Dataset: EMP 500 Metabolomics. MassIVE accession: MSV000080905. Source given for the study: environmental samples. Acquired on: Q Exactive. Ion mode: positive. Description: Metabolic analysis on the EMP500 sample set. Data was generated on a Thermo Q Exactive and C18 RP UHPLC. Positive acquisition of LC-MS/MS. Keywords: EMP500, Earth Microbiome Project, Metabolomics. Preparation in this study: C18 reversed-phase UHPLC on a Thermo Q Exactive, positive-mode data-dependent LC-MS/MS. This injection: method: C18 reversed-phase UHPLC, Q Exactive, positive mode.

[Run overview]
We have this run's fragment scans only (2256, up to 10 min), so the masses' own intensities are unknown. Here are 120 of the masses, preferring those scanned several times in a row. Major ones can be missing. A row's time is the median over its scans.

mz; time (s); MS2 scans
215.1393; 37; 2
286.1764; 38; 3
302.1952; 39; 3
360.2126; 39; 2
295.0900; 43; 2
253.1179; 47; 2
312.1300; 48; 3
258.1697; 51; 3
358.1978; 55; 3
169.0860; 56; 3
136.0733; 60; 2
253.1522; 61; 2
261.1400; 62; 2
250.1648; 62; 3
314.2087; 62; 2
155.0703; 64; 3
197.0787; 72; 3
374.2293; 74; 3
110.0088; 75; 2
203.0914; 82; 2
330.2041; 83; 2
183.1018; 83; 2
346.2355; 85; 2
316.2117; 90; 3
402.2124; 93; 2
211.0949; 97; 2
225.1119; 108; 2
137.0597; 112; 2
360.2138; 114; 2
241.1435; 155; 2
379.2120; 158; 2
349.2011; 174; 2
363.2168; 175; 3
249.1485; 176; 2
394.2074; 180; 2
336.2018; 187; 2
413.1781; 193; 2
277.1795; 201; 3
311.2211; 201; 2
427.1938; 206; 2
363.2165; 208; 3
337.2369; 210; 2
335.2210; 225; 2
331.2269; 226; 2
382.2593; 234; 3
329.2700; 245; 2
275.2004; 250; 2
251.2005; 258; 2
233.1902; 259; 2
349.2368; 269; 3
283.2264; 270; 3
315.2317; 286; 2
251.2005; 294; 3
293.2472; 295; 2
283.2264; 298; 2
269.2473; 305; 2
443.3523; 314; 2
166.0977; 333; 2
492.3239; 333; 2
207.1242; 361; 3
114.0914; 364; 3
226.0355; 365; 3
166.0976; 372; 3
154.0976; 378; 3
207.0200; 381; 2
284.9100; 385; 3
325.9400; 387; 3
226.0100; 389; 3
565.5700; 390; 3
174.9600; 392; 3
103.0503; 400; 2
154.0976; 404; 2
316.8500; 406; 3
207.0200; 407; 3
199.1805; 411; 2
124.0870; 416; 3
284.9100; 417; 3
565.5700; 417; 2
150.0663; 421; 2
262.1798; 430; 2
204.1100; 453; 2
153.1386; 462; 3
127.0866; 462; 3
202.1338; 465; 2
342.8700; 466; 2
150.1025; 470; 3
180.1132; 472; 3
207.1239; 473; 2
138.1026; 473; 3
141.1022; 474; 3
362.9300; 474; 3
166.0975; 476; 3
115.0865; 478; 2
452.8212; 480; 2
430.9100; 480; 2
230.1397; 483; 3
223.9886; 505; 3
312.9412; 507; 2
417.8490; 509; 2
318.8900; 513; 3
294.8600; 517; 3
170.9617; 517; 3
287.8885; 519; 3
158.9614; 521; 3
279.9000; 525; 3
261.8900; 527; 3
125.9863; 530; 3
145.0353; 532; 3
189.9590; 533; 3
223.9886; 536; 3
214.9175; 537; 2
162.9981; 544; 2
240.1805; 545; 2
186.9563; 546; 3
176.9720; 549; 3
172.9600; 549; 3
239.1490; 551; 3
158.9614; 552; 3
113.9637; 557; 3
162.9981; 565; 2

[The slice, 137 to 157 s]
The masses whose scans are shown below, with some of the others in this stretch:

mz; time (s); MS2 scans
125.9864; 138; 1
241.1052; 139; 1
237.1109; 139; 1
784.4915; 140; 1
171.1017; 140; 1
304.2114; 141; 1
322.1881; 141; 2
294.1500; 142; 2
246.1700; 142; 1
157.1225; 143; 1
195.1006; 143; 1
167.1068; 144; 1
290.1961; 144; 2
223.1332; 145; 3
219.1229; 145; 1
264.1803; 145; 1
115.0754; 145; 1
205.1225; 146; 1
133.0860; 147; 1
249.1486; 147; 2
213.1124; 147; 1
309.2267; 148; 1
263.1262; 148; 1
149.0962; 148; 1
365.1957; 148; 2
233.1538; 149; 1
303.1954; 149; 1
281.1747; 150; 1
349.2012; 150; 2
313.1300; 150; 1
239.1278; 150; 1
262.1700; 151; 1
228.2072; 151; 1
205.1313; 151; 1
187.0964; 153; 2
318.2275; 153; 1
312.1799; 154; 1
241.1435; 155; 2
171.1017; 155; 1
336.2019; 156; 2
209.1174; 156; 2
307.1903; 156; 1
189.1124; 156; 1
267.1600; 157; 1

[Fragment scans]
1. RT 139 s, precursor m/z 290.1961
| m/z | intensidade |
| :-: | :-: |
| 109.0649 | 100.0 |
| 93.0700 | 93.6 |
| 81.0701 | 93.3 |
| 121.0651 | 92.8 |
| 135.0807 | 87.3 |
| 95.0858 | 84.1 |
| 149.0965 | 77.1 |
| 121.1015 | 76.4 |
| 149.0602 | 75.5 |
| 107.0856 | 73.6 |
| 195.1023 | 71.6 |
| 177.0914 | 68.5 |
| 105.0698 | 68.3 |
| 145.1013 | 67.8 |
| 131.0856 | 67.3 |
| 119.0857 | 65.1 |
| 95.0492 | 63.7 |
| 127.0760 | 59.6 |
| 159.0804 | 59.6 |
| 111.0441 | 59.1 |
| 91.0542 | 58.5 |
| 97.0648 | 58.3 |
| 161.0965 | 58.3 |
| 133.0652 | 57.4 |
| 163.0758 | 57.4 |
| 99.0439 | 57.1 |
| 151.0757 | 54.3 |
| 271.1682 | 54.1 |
Ion formula probably C14H28NO5+. This ion alone may not settle the call. (p = 0.90).
Peak formulas, by exact mass:
  m/z 81.0701 C6H9+
  m/z 91.0542 C7H7+
  m/z 93.0700 C7H9+
  m/z 95.0492 C6H7O+
  m/z 95.0858 C7H11+ (loss of C7H17NO5)
  m/z 97.0648 C6H9O+ (loss of C8H19NO4)
  m/z 99.0439 C5H7O2+ (loss of C9H21NO3)
  m/z 105.0698 C8H9+
  m/z 107.0856 C8H11+
  m/z 109.0649 C7H9O+
  m/z 111.0441 C6H7O2+
  m/z 119.0857 C9H11+
  m/z 121.0651 C8H9O+
  m/z 121.1015 C9H13+
  m/z 127.0760 C7H11O2+ (loss of C7H17NO3)
  m/z 131.0856 C10H11+
  m/z 133.0652 C9H9O+
  m/z 135.0807 C9H11O+
  m/z 145.1013 C11H13+
  m/z 149.0602 C9H9O2+
  m/z 149.0965 C10H13O+
  m/z 151.0757 C9H11O2+
  m/z 159.0804 C11H11O+
  m/z 161.0965 C11H13O+
  m/z 177.0914 C11H13O2+
  m/z 195.1023 C11H15O3+

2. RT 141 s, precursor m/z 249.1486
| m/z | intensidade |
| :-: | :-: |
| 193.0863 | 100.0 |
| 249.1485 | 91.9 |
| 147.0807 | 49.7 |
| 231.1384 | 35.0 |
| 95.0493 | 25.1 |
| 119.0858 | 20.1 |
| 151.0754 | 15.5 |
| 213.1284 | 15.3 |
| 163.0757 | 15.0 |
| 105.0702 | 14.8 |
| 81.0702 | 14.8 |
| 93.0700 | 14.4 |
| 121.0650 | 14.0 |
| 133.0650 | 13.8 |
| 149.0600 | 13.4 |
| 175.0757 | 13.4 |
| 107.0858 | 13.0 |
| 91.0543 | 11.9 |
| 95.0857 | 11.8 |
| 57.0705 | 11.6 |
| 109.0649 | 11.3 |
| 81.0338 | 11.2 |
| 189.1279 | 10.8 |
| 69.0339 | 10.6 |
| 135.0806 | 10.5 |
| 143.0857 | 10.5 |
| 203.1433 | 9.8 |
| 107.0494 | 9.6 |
Likely formula C15H20O3 ([M+H]+, ion C15H21O3+). (p = 0.81).
Peak formulas, by exact mass:
  m/z 57.0705 C4H9+ (loss of C11H12O3)
  m/z 69.0339 C4H5O+ (loss of C11H16O2)
  m/z 81.0338 C5H5O+ (loss of C10H16O2)
  m/z 81.0702 C6H9+ (loss of C9H12O3)
  m/z 91.0543 C7H7+ (loss of C8H14O3)
  m/z 93.0700 C7H9+ (loss of C8H12O3)
  m/z 95.0493 C6H7O+ (loss of C9H14O2)
  m/z 95.0857 C7H11+ (loss of C8H10O3)
  m/z 105.0702 C8H9+ (loss of C7H12O3)
  m/z 107.0494 C7H7O+ (loss of C8H14O2)
  m/z 107.0858 C8H11+ (loss of C7H10O3)
  m/z 109.0649 C7H9O+ (loss of C8H12O2)
  m/z 119.0858 C9H11+ (loss of C6H10O3)
  m/z 121.0650 C8H9O+ (loss of C7H12O2)
  m/z 133.0650 C9H9O+ (loss of C6H12O2)
  m/z 135.0806 C9H11O+ (loss of C6H10O2)
  m/z 143.0857 C11H11+ (loss of C4H10O3)
  m/z 147.0807 C10H11O+ (loss of C5H10O2)
  m/z 149.0600 C9H9O2+ (loss of C6H12O)
  m/z 151.0754 C9H11O2+ (loss of C6H10O)
  m/z 163.0757 C10H11O2+ (loss of C5H10O)
  m/z 175.0757 C11H11O2+ (loss of C4H10O)
  m/z 189.1279 C13H17O+ (loss of C2H4O2)
  m/z 193.0863 C11H13O3+ (loss of C4H8)
  m/z 203.1433 C14H19O+ (loss of CH2O2)
  m/z 213.1284 C15H17O+ (loss of 2 H2O)
  m/z 231.1384 C15H19O2+ (loss of H2O)
  m/z 249.1485 C15H21O3+ precursor

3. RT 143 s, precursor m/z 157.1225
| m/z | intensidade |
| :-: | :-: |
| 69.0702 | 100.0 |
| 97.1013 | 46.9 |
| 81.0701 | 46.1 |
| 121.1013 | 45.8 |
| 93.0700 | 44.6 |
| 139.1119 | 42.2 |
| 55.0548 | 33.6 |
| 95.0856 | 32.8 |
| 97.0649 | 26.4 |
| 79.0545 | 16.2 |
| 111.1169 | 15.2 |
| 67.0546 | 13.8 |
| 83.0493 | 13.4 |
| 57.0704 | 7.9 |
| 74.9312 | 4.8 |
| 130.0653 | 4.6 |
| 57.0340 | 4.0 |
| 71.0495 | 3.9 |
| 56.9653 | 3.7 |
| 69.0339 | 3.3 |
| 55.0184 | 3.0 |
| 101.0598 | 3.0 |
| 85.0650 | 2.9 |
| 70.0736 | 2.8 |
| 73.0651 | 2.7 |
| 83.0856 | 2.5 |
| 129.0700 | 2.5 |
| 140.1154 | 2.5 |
[M+H]+ of C9H16O2; a weak lead is Delta-nonalactone, CCCCC1CCCC(=O)O1 or something close to it. (p = 0.50). Likely class: Lactones.
Chance of each structure for C9H16O2 [M+H]+:
  Delta-nonalactone, CCCCC1CCCC(=O)O1, p=0.28
  -Nonanolactone, CCCCCC1CCC(=O)O1, p=0.14
  3-Methyl-4-octanolide, CCCCC1OC(=O)CC1C, p=0.05
  4-Hydroxynonenal, CCCCCC(O)C=CC=O, p=0.03
  not listed, p=0.50
Peak formulas, by exact mass:
  m/z 55.0548 C4H7+ (loss of C5H10O2)
  m/z 57.0704 C4H9+ (loss of C5H8O2)
  m/z 67.0546 C5H7+ (loss of C4H10O2)
  m/z 69.0702 C5H9+ (loss of C4H8O2)
  m/z 79.0545 C6H7+
  m/z 81.0701 C6H9+ (loss of C3H8O2)
  m/z 83.0493 C5H7O+ (loss of C4H10O)
  m/z 93.0700 C7H9+
  m/z 95.0856 C7H11+ (loss of C2H6O2)
  m/z 97.0649 C6H9O+ (loss of C3H8O)
  m/z 97.1013 C7H13+ (loss of C2H4O2)
  m/z 111.1169 C8H15+ (loss of CH2O2)
  m/z 121.1013 C9H13+ (loss of 2 H2O)
  m/z 139.1119 C9H15O+ (loss of H2O)

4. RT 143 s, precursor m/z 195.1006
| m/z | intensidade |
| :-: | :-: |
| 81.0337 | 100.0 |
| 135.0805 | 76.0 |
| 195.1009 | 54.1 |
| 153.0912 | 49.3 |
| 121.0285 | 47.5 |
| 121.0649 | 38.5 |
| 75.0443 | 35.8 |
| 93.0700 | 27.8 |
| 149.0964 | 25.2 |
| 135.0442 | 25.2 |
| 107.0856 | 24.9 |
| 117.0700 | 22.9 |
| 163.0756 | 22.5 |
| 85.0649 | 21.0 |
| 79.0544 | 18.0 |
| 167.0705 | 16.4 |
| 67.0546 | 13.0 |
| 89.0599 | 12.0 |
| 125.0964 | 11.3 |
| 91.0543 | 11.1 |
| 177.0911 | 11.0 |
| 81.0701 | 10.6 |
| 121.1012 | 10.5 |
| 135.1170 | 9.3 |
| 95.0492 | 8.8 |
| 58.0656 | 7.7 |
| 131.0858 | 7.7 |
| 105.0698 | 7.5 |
Composition C11H15O3+; not identified further. This scan alone may not settle the call. (p = 0.96).
Peak formulas, by exact mass:
  m/z 67.0546 C5H7+ (loss of C6H8O3)
  m/z 75.0443 C3H7O2+ (loss of C8H8O)
  m/z 79.0544 C6H7+ (loss of C5H8O3)
  m/z 81.0337 C5H5O+ (loss of C6H10O2)
  m/z 81.0701 C6H9+ (loss of C5H6O3)
  m/z 85.0649 C5H9O+ (loss of C6H6O2)
  m/z 91.0543 C7H7+ (loss of C4H8O3)
  m/z 93.0700 C7H9+ (loss of C4H6O3)
  m/z 95.0492 C6H7O+ (loss of C5H8O2)
  m/z 105.0698 C8H9+ (loss of C3H6O3)
  m/z 107.0856 C8H11+ (loss of C3H4O3)
  m/z 117.0700 C9H9+ (loss of C2H6O3)
  m/z 121.0285 C7H5O2+ (loss of C4H10O)
  m/z 121.0649 C8H9O+ (loss of C3H6O2)
  m/z 121.1012 C9H13+ (loss of C2H2O3)
  m/z 125.0964 C8H13O+ (loss of C3H2O2)
  m/z 131.0858 C10H11+ (loss of CH2O2 + H2O)
  m/z 135.0442 C8H7O2+ (loss of C3H8O)
  m/z 135.0805 C9H11O+ (loss of C2H4O2)
  m/z 149.0964 C10H13O+ (loss of CH2O2)
  m/z 153.0912 C9H13O2+ (loss of C2H2O)
  m/z 163.0756 C10H11O2+ (loss of CH4O)
  m/z 167.0705 C9H11O3+ (loss of C2H4)
  m/z 177.0911 C11H13O2+ (loss of H2O)
  m/z 195.1009 C11H15O3+ precursor

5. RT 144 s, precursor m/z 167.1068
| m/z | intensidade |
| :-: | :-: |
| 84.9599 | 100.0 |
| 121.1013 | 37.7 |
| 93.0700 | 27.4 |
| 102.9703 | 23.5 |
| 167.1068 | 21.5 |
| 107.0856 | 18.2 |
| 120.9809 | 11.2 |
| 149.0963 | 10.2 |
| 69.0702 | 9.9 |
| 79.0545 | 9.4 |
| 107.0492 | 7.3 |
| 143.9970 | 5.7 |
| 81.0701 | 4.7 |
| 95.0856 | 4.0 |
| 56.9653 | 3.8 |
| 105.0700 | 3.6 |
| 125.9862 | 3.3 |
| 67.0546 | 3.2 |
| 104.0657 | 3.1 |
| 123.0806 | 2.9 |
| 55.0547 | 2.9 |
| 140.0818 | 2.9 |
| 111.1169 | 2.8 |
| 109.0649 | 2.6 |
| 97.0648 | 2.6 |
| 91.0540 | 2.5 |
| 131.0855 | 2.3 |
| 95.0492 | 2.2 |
Composition C10H15O2+; not identified further. Much of the strong signal is not assigned to this ion.

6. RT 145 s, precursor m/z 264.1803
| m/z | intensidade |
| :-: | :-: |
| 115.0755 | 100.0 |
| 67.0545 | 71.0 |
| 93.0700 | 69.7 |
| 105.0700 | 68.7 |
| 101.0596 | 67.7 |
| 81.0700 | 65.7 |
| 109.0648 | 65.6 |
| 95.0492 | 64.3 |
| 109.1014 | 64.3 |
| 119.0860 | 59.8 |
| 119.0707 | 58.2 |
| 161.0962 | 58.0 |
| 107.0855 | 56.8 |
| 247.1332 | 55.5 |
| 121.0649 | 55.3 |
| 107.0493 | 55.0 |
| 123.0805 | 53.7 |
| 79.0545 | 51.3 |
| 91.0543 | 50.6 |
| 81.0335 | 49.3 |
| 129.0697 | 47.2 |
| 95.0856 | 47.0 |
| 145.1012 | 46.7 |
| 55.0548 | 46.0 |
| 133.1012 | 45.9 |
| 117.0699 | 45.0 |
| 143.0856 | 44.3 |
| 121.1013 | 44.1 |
Likely formula C12H22O5 ([M+NH4]+, ion C12H26NO5+). This scan alone may not settle the call. (p = 0.86).
Peak formulas, by exact mass:
  m/z 55.0548 C4H7+
  m/z 67.0545 C5H7+
  m/z 79.0545 C6H7+
  m/z 81.0335 C5H5O+
  m/z 81.0700 C6H9+
  m/z 91.0543 C7H7+
  m/z 93.0700 C7H9+
  m/z 95.0492 C6H7O+
  m/z 95.0856 C7H11+
  m/z 101.0596 C5H9O2+ (loss of C7H17NO3)
  m/z 105.0700 C8H9+
  m/z 107.0493 C7H7O+
  m/z 107.0855 C8H11+
  m/z 109.0648 C7H9O+
  m/z 109.1014 C8H13+
  m/z 115.0755 C6H11O2+ (loss of C6H15NO3)
  m/z 117.0699 C9H9+
  m/z 119.0707 C5H11O3+ (loss of C7H15NO2)
  m/z 119.0860 C9H11+
  m/z 121.0649 C8H9O+
  m/z 121.1013 C9H13+
  m/z 123.0805 C8H11O+
  m/z 129.0697 C10H9+
  m/z 133.1012 C10H13+
  m/z 143.0856 C11H11+
  m/z 145.1012 C11H13+
  m/z 161.0962 C11H13O+

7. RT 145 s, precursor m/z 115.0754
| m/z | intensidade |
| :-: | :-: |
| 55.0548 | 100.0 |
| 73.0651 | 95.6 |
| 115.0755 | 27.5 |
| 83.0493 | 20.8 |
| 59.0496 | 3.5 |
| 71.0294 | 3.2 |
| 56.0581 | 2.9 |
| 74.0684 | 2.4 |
Composition C6H11O2+; not identified further. (p = 1.00).
Peak formulas, by exact mass:
  m/z 55.0548 C4H7+ (loss of C2H4O2)
  m/z 73.0651 C4H9O+ (loss of C2H2O)
  m/z 83.0493 C5H7O+ (loss of CH4O)
  m/z 115.0755 C6H11O2+ precursor

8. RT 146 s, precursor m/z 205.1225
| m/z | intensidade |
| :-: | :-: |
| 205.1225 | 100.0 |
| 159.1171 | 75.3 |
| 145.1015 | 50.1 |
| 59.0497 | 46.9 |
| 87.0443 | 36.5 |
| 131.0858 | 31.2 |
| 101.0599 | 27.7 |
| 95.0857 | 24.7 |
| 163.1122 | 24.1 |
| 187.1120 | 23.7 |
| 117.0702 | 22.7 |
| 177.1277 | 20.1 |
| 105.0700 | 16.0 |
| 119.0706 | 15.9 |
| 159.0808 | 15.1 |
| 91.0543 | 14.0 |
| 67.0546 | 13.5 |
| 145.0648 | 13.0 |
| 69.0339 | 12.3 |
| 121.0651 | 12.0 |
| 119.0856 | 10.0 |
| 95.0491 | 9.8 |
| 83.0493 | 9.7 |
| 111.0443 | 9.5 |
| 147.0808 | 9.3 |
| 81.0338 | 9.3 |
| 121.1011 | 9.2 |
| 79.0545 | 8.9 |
Composition C13H17O2+; not identified further. (p = 1.00).
Peak formulas, by exact mass:
  m/z 59.0497 C3H7O+ (loss of C10H10O)
  m/z 67.0546 C5H7+ (loss of C8H10O2)
  m/z 69.0339 C4H5O+ (loss of C9H12O)
  m/z 79.0545 C6H7+ (loss of C7H10O2)
  m/z 81.0338 C5H5O+ (loss of C8H12O)
  m/z 83.0493 C5H7O+ (loss of C8H10O)
  m/z 87.0443 C4H7O2+ (loss of C9H10)
  m/z 91.0543 C7H7+ (loss of C6H10O2)
  m/z 95.0491 C6H7O+ (loss of C7H10O)
  m/z 95.0857 C7H11+ (loss of C6H6O2)
  m/z 101.0599 C5H9O2+ (loss of C8H8)
  m/z 105.0700 C8H9+ (loss of C5H8O2)
  m/z 111.0443 C6H7O2+ (loss of C7H10)
  m/z 117.0702 C9H9+ (loss of C4H8O2)
  m/z 119.0856 C9H11+ (loss of C4H6O2)
  m/z 121.0651 C8H9O+ (loss of C5H8O)
  m/z 121.1011 C9H13+ (loss of C4H4O2)
  m/z 131.0858 C10H11+ (loss of C3H6O2)
  m/z 145.0648 C10H9O+ (loss of C3H8O)
  m/z 145.1015 C11H13+ (loss of C2H4O2)
  m/z 147.0808 C10H11O+ (loss of C3H6O)
  m/z 159.0808 C11H11O+ (loss of C2H6O)
  m/z 159.1171 C12H15+ (loss of CH2O2)
  m/z 163.1122 C11H15O+ (loss of C2H2O)
  m/z 177.1277 C12H17O+ (loss of CO)
  m/z 187.1120 C13H15O+ (loss of H2O)
  m/z 205.1225 C13H17O2+ precursor

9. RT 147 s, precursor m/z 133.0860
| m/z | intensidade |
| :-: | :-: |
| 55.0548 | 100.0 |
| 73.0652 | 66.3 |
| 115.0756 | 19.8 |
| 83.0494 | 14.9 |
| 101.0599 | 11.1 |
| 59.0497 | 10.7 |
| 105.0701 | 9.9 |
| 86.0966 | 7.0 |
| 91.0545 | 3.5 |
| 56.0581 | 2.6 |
Composition C6H13O3+; not identified further. (p = 1.00).
Peak formulas, by exact mass:
  m/z 55.0548 C4H7+ (loss of C2H6O3)
  m/z 59.0497 C3H7O+ (loss of C3H6O2)
  m/z 73.0652 C4H9O+ (loss of C2H4O2)
  m/z 83.0494 C5H7O+
  m/z 101.0599 C5H9O2+ (loss of CH4O)
  m/z 115.0756 C6H11O2+ (loss of H2O)

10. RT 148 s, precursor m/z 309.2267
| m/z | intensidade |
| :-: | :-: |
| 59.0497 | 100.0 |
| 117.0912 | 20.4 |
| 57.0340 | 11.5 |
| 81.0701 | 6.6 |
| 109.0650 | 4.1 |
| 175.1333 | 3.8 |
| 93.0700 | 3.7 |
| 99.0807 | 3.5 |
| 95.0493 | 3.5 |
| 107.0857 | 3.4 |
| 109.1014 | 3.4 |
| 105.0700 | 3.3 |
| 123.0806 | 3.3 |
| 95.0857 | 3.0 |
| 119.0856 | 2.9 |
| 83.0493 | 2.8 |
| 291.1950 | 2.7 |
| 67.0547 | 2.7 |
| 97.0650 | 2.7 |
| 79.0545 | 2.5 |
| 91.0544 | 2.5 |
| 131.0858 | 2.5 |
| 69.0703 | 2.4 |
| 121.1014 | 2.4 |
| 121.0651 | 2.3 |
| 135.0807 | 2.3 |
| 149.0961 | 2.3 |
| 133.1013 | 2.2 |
Likely formula C15H32O6 ([M+H]+, ion C15H33O6+). (p = 0.92). Likely class: Organooxygen compounds.
Chance of each structure for C15H32O6 [M+H]+:
  PPG (5), CC(O)COC(C)COC(C)COC(C)COC(C)CO, p=0.28
  CC(O)COCC(C)OC(C)COCC(C)OC(C)CO, p=0.08
  CC(O)COC(C)COCC(C)OCC(C)OCC(C)O, p=0.04
  OCCCOCCCOCCCOCCCOCCCO, p=0.03
  not listed, p=0.57
Peak formulas, by exact mass:
  m/z 57.0340 C3H5O+
  m/z 59.0497 C3H7O+
  m/z 81.0701 C6H9+
  m/z 109.0650 C7H9O+
  m/z 117.0912 C6H13O2+ (loss of C9H20O4)

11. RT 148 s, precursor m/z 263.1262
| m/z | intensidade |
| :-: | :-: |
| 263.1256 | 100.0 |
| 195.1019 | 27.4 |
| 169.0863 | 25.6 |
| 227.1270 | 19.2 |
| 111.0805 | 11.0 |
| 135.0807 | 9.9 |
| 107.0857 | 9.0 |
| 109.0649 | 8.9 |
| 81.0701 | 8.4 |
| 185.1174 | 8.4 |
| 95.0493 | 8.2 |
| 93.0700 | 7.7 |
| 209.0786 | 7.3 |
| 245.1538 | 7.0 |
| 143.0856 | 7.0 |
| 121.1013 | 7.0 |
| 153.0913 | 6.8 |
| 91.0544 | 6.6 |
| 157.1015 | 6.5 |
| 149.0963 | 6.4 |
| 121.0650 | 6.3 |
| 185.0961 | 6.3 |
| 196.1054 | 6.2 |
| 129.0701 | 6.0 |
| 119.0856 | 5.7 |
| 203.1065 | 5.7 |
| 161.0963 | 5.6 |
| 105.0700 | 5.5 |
Ion formula probably C13H20NaO4+. This ion alone may not settle the call. (p = 0.70).
Peak formulas, by exact mass:
  m/z 81.0701 C6H9+ (loss of C7H11NaO4)
  m/z 91.0544 C7H7+ (loss of C6H13NaO4)
  m/z 93.0700 C7H9+ (loss of C6H11NaO4)
  m/z 95.0493 C6H7O+ (loss of C7H13NaO3)
  m/z 105.0700 C8H9+ (loss of C5H11NaO4)
  m/z 107.0857 C8H11+ (loss of C5H9NaO4)
  m/z 109.0649 C7H9O+ (loss of C6H11NaO3)
  m/z 111.0805 C7H11O+ (loss of C6H9NaO3)
  m/z 119.0856 C9H11+ (loss of C4H9NaO4)
  m/z 121.0650 C8H9O+ (loss of C5H11NaO3)
  m/z 121.1013 C9H13+ (loss of C4H7NaO4)
  m/z 129.0701 C10H9+
  m/z 135.0807 C9H11O+ (loss of C4H9NaO3)
  m/z 143.0856 C11H11+
  m/z 149.0963 C10H13O+ (loss of C3H7NaO3)
  m/z 153.0913 C9H13O2+ (loss of C4H7NaO2)
  m/z 157.1015 C12H13+
  m/z 161.0963 C11H13O+
  m/z 169.0863 C9H13O3+ (loss of C4H7NaO)
  m/z 185.0961 C13H13O+
  m/z 185.1174 C10H17O3+ (loss of C3H3NaO)
  m/z 195.1019 C11H15O3+ (loss of C2H5NaO)
  m/z 203.1065 C13H15O2+
  m/z 209.0786 C9H14NaO4+ (loss of C4H6)
  m/z 263.1256 C13H20NaO4+ precursor

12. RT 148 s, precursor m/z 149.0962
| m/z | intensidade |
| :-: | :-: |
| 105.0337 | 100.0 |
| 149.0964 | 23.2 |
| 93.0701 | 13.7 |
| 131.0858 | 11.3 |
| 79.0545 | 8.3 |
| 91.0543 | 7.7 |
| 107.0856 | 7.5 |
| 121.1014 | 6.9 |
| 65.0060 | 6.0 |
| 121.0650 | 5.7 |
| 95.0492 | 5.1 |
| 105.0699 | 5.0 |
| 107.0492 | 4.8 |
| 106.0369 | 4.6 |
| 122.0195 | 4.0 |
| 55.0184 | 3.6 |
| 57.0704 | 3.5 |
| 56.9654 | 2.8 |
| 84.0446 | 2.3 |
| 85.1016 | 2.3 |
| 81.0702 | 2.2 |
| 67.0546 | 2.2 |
Composition C10H13O+; not identified further. (p = 1.00).
Peak formulas, by exact mass:
  m/z 79.0545 C6H7+ (loss of C4H6O)
  m/z 91.0543 C7H7+ (loss of C3H6O)
  m/z 93.0701 C7H9+ (loss of C3H4O)
  m/z 95.0492 C6H7O+ (loss of C4H6)
  m/z 105.0337 C7H5O+ (loss of C3H8)
  m/z 105.0699 C8H9+ (loss of C2H4O)
  m/z 107.0492 C7H7O+ (loss of C3H6)
  m/z 107.0856 C8H11+ (loss of C2H2O)
  m/z 121.0650 C8H9O+ (loss of C2H4)
  m/z 121.1014 C9H13+ (loss of CO)
  m/z 131.0858 C10H11+ (loss of H2O)
  m/z 149.0964 C10H13O+ precursor

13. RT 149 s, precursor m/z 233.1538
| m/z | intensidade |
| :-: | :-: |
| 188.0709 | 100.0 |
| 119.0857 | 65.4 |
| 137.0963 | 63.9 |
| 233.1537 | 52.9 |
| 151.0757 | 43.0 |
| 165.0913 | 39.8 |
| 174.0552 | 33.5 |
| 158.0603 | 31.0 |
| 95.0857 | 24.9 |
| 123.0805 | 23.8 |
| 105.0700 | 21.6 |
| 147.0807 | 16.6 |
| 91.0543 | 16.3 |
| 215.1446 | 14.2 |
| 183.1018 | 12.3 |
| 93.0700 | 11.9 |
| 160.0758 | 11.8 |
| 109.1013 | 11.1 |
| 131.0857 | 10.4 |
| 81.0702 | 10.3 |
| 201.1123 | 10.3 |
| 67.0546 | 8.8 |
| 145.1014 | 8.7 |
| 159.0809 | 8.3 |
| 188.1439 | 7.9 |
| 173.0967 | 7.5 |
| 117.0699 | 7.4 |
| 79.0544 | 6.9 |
Composition C15H21O2+; not identified further. (p = 0.99).
Peak formulas, by exact mass:
  m/z 67.0546 C5H7+ (loss of C10H14O2)
  m/z 79.0544 C6H7+ (loss of C9H14O2)
  m/z 81.0702 C6H9+ (loss of C9H12O2)
  m/z 91.0543 C7H7+ (loss of C8H14O2)
  m/z 93.0700 C7H9+ (loss of C8H12O2)
  m/z 95.0857 C7H11+ (loss of C8H10O2)
  m/z 105.0700 C8H9+ (loss of C7H12O2)
  m/z 109.1013 C8H13+ (loss of C7H8O2)
  m/z 117.0699 C9H9+ (loss of C6H12O2)
  m/z 119.0857 C9H11+ (loss of C6H10O2)
  m/z 123.0805 C8H11O+ (loss of C7H10O)
  m/z 131.0857 C10H11+ (loss of C5H10O2)
  m/z 137.0963 C9H13O+ (loss of C6H8O)
  m/z 145.1014 C11H13+ (loss of C4H8O2)
  m/z 147.0807 C10H11O+ (loss of C5H10O)
  m/z 151.0757 C9H11O2+ (loss of C6H10)
  m/z 159.0809 C11H11O+ (loss of C4H10O)
  m/z 165.0913 C10H13O2+ (loss of C5H8)
  m/z 173.0967 C12H13O+ (loss of C3H8O)
  m/z 215.1446 C15H19O+ (loss of H2O)
  m/z 233.1537 C15H21O2+ precursor

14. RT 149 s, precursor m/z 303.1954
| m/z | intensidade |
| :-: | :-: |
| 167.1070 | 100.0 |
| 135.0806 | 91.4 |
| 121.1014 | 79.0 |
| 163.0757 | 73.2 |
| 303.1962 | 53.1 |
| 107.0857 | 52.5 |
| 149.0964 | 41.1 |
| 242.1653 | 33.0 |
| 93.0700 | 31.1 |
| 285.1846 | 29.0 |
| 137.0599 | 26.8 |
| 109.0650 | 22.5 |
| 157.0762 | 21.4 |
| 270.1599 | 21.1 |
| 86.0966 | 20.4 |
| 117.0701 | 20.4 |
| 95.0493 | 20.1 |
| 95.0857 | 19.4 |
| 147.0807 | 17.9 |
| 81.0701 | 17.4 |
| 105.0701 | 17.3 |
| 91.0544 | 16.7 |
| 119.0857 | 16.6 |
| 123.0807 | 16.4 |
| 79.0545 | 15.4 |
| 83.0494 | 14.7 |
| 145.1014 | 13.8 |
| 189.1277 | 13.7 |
Formula only (level 4): ion C19H27O3+; adduct uncertain.
Peak formulas, by exact mass:
  m/z 79.0545 C6H7+
  m/z 81.0701 C6H9+
  m/z 83.0494 C5H7O+
  m/z 91.0544 C7H7+
  m/z 93.0700 C7H9+
  m/z 95.0493 C6H7O+
  m/z 95.0857 C7H11+
  m/z 105.0701 C8H9+ (loss of C11H18O3)
  m/z 107.0857 C8H11+ (loss of C11H16O3)
  m/z 109.0650 C7H9O+ (loss of C12H18O2)
  m/z 117.0701 C9H9+ (loss of C10H18O3)
  m/z 119.0857 C9H11+ (loss of C10H16O3)
  m/z 121.1014 C9H13+ (loss of C10H14O3)
  m/z 123.0807 C8H11O+ (loss of C11H16O2)
  m/z 135.0806 C9H11O+ (loss of C10H16O2)
  m/z 137.0599 C8H9O2+ (loss of C11H18O)
  m/z 145.1014 C11H13+ (loss of C8H14O3)
  m/z 147.0807 C10H11O+ (loss of C9H16O2)
  m/z 149.0964 C10H13O+ (loss of C9H14O2)
  m/z 163.0757 C10H11O2+ (loss of C9H16O)
  m/z 167.1070 C10H15O2+ (loss of C9H12O)
  m/z 189.1277 C13H17O+ (loss of C6H10O2)
  m/z 242.1653 C17H22O+•
  m/z 285.1846 C19H25O2+ (loss of H2O)
  m/z 303.1962 C19H27O3+ precursor

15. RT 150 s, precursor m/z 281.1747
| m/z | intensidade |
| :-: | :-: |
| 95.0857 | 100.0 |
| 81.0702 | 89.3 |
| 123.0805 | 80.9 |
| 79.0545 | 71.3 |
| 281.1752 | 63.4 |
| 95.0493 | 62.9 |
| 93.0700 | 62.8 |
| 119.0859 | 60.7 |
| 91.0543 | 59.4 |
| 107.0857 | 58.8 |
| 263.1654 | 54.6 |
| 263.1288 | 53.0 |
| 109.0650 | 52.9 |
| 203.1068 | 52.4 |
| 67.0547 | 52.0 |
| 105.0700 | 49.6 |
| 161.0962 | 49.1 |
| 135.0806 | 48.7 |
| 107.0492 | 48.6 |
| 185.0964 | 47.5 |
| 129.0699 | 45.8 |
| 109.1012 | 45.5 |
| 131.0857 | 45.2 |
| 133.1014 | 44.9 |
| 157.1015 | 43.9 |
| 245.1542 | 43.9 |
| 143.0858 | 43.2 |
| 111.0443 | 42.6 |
Composition C16H25O4+; not identified further. (p = 1.00).
Peak formulas, by exact mass:
  m/z 67.0547 C5H7+
  m/z 79.0545 C6H7+
  m/z 81.0702 C6H9+
  m/z 91.0543 C7H7+ (loss of C9H18O4)
  m/z 93.0700 C7H9+ (loss of C9H16O4)
  m/z 95.0493 C6H7O+ (loss of C10H18O3)
  m/z 95.0857 C7H11+ (loss of C9H14O4)
  m/z 105.0700 C8H9+ (loss of C8H16O4)
  m/z 107.0492 C7H7O+ (loss of C9H18O3)
  m/z 107.0857 C8H11+ (loss of C8H14O4)
  m/z 109.0650 C7H9O+ (loss of C9H16O3)
  m/z 109.1012 C8H13+ (loss of C8H12O4)
  m/z 111.0443 C6H7O2+ (loss of C10H18O2)
  m/z 119.0859 C9H11+ (loss of C7H14O4)
  m/z 123.0805 C8H11O+ (loss of C8H14O3)
  m/z 129.0699 C10H9+
  m/z 131.0857 C10H11+ (loss of C6H14O4)
  m/z 133.1014 C10H13+ (loss of C6H12O4)
  m/z 135.0806 C9H11O+ (loss of C7H14O3)
  m/z 143.0858 C11H11+
  m/z 161.0962 C11H13O+ (loss of C5H12O3)
  m/z 185.0964 C13H13O+
  m/z 203.1068 C13H15O2+
  m/z 245.1542 C16H21O2+ (loss of 2 H2O)
  m/z 263.1654 C16H23O3+ (loss of H2O)
  m/z 281.1752 C16H25O4+ precursor

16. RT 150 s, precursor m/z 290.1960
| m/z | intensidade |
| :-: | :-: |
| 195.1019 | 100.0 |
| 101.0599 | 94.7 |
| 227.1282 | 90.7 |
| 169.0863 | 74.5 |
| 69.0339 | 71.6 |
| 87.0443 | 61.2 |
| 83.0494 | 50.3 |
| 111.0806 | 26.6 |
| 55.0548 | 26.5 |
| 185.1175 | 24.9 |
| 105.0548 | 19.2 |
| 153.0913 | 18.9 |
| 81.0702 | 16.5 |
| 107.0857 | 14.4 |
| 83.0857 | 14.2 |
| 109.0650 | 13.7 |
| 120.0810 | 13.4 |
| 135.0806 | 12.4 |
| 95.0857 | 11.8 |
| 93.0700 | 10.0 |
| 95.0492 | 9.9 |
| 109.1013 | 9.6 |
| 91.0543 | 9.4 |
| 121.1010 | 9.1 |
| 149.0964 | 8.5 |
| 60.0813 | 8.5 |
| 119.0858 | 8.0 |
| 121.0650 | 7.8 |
Ion formula probably C14H28NO5+. (p = 0.60).
Peak formulas, by exact mass:
  m/z 55.0548 C4H7+
  m/z 60.0813 C3H10N+
  m/z 69.0339 C4H5O+
  m/z 81.0702 C6H9+
  m/z 83.0494 C5H7O+
  m/z 83.0857 C6H11+
  m/z 87.0443 C4H7O2+
  m/z 91.0543 C7H7+
  m/z 93.0700 C7H9+
  m/z 95.0492 C6H7O+
  m/z 95.0857 C7H11+ (loss of C7H17NO5)
  m/z 101.0599 C5H9O2+ (loss of C9H19NO3)
  m/z 105.0548 C4H9O3+ (loss of C10H19NO2)
  m/z 107.0857 C8H11+
  m/z 109.0650 C7H9O+
  m/z 109.1013 C8H13+ (loss of C6H15NO5)
  m/z 111.0806 C7H11O+ (loss of C7H17NO4)
  m/z 119.0858 C9H11+
  m/z 120.0810 C8H10N+
  m/z 121.0650 C8H9O+
  m/z 121.1010 C9H13+
  m/z 135.0806 C9H11O+
  m/z 149.0964 C10H13O+
  m/z 153.0913 C9H13O2+
  m/z 185.1175 C10H17O3+ (loss of C4H11NO2)
  m/z 195.1019 C11H15O3+
  m/z 227.1282 C12H19O4+

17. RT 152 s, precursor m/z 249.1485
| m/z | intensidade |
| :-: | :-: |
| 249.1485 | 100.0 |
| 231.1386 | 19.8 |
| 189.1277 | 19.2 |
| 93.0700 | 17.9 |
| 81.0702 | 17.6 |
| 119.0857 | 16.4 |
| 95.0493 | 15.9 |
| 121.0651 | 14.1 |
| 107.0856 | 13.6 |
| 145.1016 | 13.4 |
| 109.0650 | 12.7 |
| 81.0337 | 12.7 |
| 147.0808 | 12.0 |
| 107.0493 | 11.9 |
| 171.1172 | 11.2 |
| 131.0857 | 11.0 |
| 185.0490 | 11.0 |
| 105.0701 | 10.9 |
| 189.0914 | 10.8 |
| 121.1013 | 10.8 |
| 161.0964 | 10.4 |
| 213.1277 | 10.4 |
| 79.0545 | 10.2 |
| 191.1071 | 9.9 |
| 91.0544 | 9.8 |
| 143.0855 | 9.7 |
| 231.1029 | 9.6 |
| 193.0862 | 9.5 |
Composition C15H21O3+; not identified further. (p = 1.00).
Peak formulas, by exact mass:
  m/z 79.0545 C6H7+ (loss of C9H14O3)
  m/z 81.0337 C5H5O+ (loss of C10H16O2)
  m/z 81.0702 C6H9+ (loss of C9H12O3)
  m/z 91.0544 C7H7+ (loss of C8H14O3)
  m/z 93.0700 C7H9+ (loss of C8H12O3)
  m/z 95.0493 C6H7O+ (loss of C9H14O2)
  m/z 105.0701 C8H9+ (loss of C7H12O3)
  m/z 107.0493 C7H7O+ (loss of C8H14O2)
  m/z 107.0856 C8H11+ (loss of C7H10O3)
  m/z 109.0650 C7H9O+ (loss of C8H12O2)
  m/z 119.0857 C9H11+ (loss of C6H10O3)
  m/z 121.0651 C8H9O+ (loss of C7H12O2)
  m/z 121.1013 C9H13+ (loss of C6H8O3)
  m/z 131.0857 C10H11+ (loss of C5H10O3)
  m/z 143.0855 C11H11+ (loss of C4H10O3)
  m/z 145.1016 C11H13+ (loss of C4H8O3)
  m/z 147.0808 C10H11O+ (loss of C5H10O2)
  m/z 161.0964 C11H13O+ (loss of C4H8O2)
  m/z 171.1172 C13H15+ (loss of C2H6O3)
  m/z 189.0914 C12H13O2+ (loss of C3H8O)
  m/z 189.1277 C13H17O+ (loss of C2H4O2)
  m/z 191.1071 C12H15O2+ (loss of C3H6O)
  m/z 193.0862 C11H13O3+ (loss of C4H8)
  m/z 213.1277 C15H17O+ (loss of 2 H2O)
  m/z 231.1386 C15H19O2+ (loss of H2O)
  m/z 249.1485 C15H21O3+ precursor

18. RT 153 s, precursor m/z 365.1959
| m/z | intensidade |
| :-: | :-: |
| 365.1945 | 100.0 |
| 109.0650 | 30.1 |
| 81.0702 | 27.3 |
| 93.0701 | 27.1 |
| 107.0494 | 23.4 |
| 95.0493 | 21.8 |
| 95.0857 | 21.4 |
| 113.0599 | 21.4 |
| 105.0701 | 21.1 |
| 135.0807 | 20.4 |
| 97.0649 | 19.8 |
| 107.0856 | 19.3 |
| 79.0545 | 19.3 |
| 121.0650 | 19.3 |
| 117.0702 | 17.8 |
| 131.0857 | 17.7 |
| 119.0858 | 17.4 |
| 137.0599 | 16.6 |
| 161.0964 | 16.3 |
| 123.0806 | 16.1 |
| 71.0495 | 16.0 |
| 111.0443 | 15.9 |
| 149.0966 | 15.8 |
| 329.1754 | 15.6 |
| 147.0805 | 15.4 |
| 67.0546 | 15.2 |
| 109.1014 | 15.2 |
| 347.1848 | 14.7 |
Composition C20H29O6+; not identified further. (p = 0.99).
Peak formulas, by exact mass:
  m/z 67.0546 C5H7+
  m/z 71.0495 C4H7O+
  m/z 79.0545 C6H7+
  m/z 81.0702 C6H9+
  m/z 93.0701 C7H9+
  m/z 95.0493 C6H7O+
  m/z 95.0857 C7H11+
  m/z 97.0649 C6H9O+
  m/z 105.0701 C8H9+
  m/z 107.0494 C7H7O+
  m/z 107.0856 C8H11+
  m/z 109.0650 C7H9O+
  m/z 109.1014 C8H13+
  m/z 111.0443 C6H7O2+
  m/z 113.0599 C6H9O2+
  m/z 117.0702 C9H9+
  m/z 119.0858 C9H11+
  m/z 121.0650 C8H9O+
  m/z 123.0806 C8H11O+
  m/z 131.0857 C10H11+
  m/z 135.0807 C9H11O+
  m/z 137.0599 C8H9O2+
  m/z 147.0805 C10H11O+
  m/z 149.0966 C10H13O+
  m/z 161.0964 C11H13O+
  m/z 329.1754 C20H25O4+ (loss of 2 H2O)
  m/z 347.1848 C20H27O5+ (loss of H2O)
  m/z 365.1945 C20H29O6+ precursor

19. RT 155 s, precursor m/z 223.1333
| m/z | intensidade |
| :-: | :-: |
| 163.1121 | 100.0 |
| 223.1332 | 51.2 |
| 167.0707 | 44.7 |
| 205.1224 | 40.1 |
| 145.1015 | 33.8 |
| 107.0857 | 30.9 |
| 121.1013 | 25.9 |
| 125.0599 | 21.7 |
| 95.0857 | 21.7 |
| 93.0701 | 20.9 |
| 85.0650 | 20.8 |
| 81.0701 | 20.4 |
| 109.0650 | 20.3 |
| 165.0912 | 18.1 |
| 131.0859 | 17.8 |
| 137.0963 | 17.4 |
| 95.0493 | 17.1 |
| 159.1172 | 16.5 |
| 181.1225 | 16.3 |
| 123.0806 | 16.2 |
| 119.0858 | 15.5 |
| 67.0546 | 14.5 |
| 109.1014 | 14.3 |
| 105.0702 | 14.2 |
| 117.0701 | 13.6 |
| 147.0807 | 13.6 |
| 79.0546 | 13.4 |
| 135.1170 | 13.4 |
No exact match. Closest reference: 2-(6-hydroxy-6-methyloctyl)-2H-furan-5-one, CCC(C)(O)CCCCCC1C=CC(=O)O1 ([M+H-H2O]+ 209.1536), shifted by +13.9793 (+O -H2). Ion formula C13H19O3+. The link is tentative.
Peak formulas, by exact mass:
  m/z 67.0546 C5H7+ (loss of C8H12O3)
  m/z 79.0546 C6H7+ (loss of C7H12O3)
  m/z 81.0701 C6H9+ (loss of C7H10O3)
  m/z 85.0650 C5H9O+ (loss of C8H10O2)
  m/z 93.0701 C7H9+ (loss of C6H10O3)
  m/z 95.0493 C6H7O+ (loss of C7H12O2)
  m/z 95.0857 C7H11+ (loss of C6H8O3)
  m/z 105.0702 C8H9+ (loss of C5H10O3)
  m/z 107.0857 C8H11+ (loss of C5H8O3)
  m/z 109.0650 C7H9O+ (loss of C6H10O2)
  m/z 109.1014 C8H13+ (loss of C5H6O3)
  m/z 117.0701 C9H9+ (loss of C4H10O3)
  m/z 119.0858 C9H11+ (loss of C4H8O3)
  m/z 121.1013 C9H13+ (loss of C4H6O3)
  m/z 123.0806 C8H11O+ (loss of C5H8O2)
  m/z 125.0599 C7H9O2+ (loss of C6H10O)
  m/z 131.0859 C10H11+ (loss of C3H8O3)
  m/z 135.1170 C10H15+ (loss of C3H4O3)
  m/z 137.0963 C9H13O+ (loss of C4H6O2)
  m/z 145.1015 C11H13+ (loss of C2H6O3)
  m/z 147.0807 C10H11O+ (loss of C3H8O2)
  m/z 163.1121 C11H15O+ (loss of C2H4O2)
  m/z 167.0707 C9H11O3+ (loss of C4H8)
  m/z 205.1224 C13H17O2+ (loss of H2O)
  m/z 223.1332 C13H19O3+ precursor

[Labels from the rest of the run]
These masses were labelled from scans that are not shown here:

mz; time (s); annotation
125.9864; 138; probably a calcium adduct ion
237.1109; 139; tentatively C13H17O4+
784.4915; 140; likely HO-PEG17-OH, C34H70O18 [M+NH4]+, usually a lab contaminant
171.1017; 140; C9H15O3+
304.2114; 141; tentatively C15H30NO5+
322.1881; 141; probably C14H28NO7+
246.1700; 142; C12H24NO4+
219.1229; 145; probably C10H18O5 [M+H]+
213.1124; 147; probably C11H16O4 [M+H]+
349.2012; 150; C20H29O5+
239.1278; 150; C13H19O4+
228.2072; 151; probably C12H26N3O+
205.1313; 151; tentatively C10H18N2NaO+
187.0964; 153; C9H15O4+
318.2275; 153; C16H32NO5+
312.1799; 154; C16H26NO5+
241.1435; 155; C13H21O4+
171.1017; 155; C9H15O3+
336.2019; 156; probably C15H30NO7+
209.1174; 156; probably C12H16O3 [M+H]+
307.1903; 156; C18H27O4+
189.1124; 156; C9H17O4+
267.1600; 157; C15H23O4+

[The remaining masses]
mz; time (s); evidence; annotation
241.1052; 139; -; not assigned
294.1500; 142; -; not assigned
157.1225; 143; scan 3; tentatively Delta-nonalactone or an isomer, C9H16O2 [M+H]+
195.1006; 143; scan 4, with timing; probably [M+H-H2O]+ of the molecule that gives 213.1124 (C11H16O4)
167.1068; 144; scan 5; probably C10H15O2+ (the spectrum may be mixed)
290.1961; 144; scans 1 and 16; tentatively C14H28NO5+
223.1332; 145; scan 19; C13H19O3+
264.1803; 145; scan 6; probably C12H22O5 [M+NH4]+
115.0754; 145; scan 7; C6H11O2+
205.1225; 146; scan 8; C13H17O2+
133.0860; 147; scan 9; C6H13O3+
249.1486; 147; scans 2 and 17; probably C15H20O3 [M+H]+
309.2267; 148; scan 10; probably C15H32O6 [M+H]+
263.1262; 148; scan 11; tentatively C13H20NaO4+
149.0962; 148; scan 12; C10H13O+
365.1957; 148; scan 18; C20H29O6+
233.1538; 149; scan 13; C15H21O2+
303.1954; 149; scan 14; C19H27O3+
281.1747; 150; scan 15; C16H25O4+
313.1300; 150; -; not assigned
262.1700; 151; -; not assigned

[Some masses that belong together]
- At 147 s, 2 masses probably come from one molecule, C11H16O4: 213.1124 [M+H]+ and 195.1006 [M+H-H2O]+.